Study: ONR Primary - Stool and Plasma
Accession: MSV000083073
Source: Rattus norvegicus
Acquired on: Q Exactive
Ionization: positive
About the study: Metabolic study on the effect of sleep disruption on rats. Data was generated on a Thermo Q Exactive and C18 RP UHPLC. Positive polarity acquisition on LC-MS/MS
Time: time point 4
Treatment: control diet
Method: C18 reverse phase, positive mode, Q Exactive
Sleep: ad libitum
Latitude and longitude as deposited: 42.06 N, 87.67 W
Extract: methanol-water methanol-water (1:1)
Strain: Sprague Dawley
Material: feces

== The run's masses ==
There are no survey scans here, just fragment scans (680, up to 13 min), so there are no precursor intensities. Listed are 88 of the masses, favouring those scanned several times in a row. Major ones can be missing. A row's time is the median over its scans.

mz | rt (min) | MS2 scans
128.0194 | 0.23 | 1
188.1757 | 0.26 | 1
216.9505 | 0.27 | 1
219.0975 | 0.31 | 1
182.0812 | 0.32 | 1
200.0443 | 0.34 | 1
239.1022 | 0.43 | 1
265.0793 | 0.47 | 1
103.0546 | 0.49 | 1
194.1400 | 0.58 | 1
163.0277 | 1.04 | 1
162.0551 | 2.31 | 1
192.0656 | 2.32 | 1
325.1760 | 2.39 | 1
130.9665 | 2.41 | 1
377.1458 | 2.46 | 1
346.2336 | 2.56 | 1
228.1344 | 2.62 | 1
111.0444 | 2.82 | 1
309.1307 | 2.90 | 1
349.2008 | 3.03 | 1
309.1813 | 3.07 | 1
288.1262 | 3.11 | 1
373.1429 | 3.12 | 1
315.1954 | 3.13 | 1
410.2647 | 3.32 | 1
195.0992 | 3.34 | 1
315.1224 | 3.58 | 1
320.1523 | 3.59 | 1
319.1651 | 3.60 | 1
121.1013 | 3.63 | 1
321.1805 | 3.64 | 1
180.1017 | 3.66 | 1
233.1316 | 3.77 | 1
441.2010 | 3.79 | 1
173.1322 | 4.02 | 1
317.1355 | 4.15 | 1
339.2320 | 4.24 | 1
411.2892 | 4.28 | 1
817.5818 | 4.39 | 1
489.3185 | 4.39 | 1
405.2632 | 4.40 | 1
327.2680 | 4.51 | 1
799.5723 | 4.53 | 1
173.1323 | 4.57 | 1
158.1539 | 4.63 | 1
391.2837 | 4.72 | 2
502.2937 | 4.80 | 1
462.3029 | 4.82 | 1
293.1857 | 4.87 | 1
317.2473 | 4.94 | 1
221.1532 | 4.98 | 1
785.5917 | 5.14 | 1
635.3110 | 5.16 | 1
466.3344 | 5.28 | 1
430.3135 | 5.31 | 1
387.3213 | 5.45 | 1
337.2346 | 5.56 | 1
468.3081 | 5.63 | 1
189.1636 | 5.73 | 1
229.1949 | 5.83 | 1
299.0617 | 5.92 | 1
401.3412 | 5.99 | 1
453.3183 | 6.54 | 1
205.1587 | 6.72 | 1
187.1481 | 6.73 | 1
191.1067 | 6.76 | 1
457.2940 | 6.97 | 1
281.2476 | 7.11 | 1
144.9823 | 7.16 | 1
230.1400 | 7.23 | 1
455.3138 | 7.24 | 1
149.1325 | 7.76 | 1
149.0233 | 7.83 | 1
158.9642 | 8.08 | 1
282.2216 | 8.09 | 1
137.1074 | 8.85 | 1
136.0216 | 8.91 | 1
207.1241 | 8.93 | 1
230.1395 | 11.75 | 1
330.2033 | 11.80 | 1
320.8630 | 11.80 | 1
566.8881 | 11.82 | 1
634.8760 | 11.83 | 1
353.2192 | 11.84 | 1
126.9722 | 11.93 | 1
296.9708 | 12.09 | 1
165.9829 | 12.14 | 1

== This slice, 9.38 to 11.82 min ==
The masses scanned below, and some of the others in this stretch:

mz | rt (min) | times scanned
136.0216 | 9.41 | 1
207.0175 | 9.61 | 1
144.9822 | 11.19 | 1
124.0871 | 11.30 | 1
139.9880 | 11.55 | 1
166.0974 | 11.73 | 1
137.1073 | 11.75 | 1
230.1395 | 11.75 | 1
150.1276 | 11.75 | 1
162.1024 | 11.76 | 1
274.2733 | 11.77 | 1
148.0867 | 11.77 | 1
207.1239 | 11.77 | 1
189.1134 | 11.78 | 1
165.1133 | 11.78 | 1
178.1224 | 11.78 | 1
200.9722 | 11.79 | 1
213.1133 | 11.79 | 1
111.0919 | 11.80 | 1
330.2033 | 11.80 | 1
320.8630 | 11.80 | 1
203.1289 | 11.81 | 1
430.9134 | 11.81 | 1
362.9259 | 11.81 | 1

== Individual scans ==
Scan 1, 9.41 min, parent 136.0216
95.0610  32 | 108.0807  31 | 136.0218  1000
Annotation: Ion formula probably C7H6NS+. A better scan would help confirm this.

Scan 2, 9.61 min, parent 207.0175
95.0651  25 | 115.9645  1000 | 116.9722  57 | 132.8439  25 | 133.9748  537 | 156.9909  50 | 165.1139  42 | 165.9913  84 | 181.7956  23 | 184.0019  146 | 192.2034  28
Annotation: Reads as inorganic or metal-containing ion. A better scan would help confirm this. Estimated probability 0.78.

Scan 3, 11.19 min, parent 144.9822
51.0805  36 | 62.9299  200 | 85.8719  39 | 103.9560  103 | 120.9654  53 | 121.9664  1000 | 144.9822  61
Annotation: Reads as inorganic or metal-containing ion. Estimated probability 0.80.

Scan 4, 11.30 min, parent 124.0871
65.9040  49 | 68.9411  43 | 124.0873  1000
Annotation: Composition C6H10N3+; not identified further. A better scan would help confirm this.

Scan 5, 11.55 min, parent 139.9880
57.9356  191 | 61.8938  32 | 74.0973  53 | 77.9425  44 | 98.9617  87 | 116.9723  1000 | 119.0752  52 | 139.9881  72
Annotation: Reads as inorganic or metal-containing ion. A better scan would help confirm this. Estimated probability 0.78.

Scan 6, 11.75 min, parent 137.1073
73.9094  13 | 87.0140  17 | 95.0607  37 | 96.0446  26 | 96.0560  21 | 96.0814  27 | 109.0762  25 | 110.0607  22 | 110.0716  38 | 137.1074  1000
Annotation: Composition C8H13N2+; not identified further. A better scan would help confirm this.

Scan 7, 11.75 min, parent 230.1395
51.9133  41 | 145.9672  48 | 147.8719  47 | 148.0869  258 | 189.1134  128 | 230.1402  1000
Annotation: Composition C12H16N5+; not identified further. A better scan would help confirm this. Estimated probability 0.97.
Peak formulas, by exact mass: 230.1402 = C12H16N5+ precursor; 189.1134 = C10H13N4+ (C2H3N lost); 148.0869 = C8H10N3+ (C4H6N2 lost)

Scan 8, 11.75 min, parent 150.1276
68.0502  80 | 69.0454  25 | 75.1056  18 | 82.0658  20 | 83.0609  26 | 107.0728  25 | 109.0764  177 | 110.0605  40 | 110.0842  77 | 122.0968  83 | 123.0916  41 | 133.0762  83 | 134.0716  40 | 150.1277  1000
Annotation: Composition C10H16N+; not identified further.

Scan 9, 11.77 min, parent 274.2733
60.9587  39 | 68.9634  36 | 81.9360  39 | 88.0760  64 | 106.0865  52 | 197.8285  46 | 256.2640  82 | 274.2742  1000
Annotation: [M+H]+ of C16H35NO2; a weak lead is Lauryldiethanolamine, CCCCCCCCCCCCN(CCO)CCO or something close to it. Estimated probability 0.62.
Peak formulas, by exact mass: 274.2742 = C16H36NO2+ precursor; 256.2640 = C16H34NO+ (H2O lost); 106.0865 = C4H12NO2+; 88.0760 = C4H10NO+

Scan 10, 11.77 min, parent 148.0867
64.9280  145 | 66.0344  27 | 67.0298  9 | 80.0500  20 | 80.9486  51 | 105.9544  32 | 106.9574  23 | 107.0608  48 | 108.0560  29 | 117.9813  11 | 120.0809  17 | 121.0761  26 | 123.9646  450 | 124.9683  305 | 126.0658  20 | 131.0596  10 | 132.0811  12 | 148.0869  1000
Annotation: Ion formula probably C8H10N3+.

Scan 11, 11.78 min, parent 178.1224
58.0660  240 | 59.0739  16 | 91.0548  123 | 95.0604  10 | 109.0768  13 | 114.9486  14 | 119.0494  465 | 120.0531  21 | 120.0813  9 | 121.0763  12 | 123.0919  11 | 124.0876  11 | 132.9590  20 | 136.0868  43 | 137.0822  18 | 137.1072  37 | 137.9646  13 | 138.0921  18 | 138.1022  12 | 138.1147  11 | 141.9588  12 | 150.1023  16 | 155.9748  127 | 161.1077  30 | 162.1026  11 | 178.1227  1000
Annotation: Likely formula C11H16NO ([M]+, ion C11H16NO+). Estimated probability 0.86.
Possible structures for C11H16NO [M]+ (probability): trimethyl(phenacyl)azanium, C[N+](C)(C)CC(=O)c1ccccc1 (0.15); (2-formylphenyl)methyl-trimethylazanium, C[N+](C)(C)Cc1ccccc1C=O (0.13); (4-formylphenyl)methyl-trimethylazanium, C[N+](C)(C)Cc1ccc(C=O)cc1 (0.04); other (0.68)
Peak formulas, by exact mass: 178.1227 = C11H16NO+ precursor; 119.0494 = C8H7O+ (C3H9N lost); 91.0548 = C7H7+ (C4H9NO lost); 58.0660 = C3H8N+

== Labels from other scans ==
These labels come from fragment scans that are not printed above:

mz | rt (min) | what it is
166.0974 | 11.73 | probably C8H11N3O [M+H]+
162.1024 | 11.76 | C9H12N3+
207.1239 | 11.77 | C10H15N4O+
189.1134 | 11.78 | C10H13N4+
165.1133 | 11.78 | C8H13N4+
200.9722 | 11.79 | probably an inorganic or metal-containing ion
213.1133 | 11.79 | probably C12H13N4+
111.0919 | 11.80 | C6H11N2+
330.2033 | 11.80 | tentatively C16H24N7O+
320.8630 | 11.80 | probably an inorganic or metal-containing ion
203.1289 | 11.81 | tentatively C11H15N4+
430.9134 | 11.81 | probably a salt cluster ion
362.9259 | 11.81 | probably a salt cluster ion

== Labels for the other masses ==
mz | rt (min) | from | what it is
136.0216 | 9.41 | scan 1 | tentatively C7H6NS+
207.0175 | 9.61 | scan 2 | probably an inorganic or metal-containing ion
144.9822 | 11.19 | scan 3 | probably an inorganic or metal-containing ion
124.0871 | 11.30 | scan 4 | probably C6H10N3+
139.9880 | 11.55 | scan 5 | probably an inorganic or metal-containing ion
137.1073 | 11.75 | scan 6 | probably C8H13N2+
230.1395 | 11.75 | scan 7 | probably C12H16N5+
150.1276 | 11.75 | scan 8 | probably C10H16N+
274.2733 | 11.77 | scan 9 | tentatively Lauryldiethanolamine or an isomer, C16H35NO2 [M+H]+, usually a lab contaminant
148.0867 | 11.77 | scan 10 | tentatively C8H10N3+
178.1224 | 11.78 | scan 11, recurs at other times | probably C11H16NO [M]+ (perhaps background, or a peak's tail)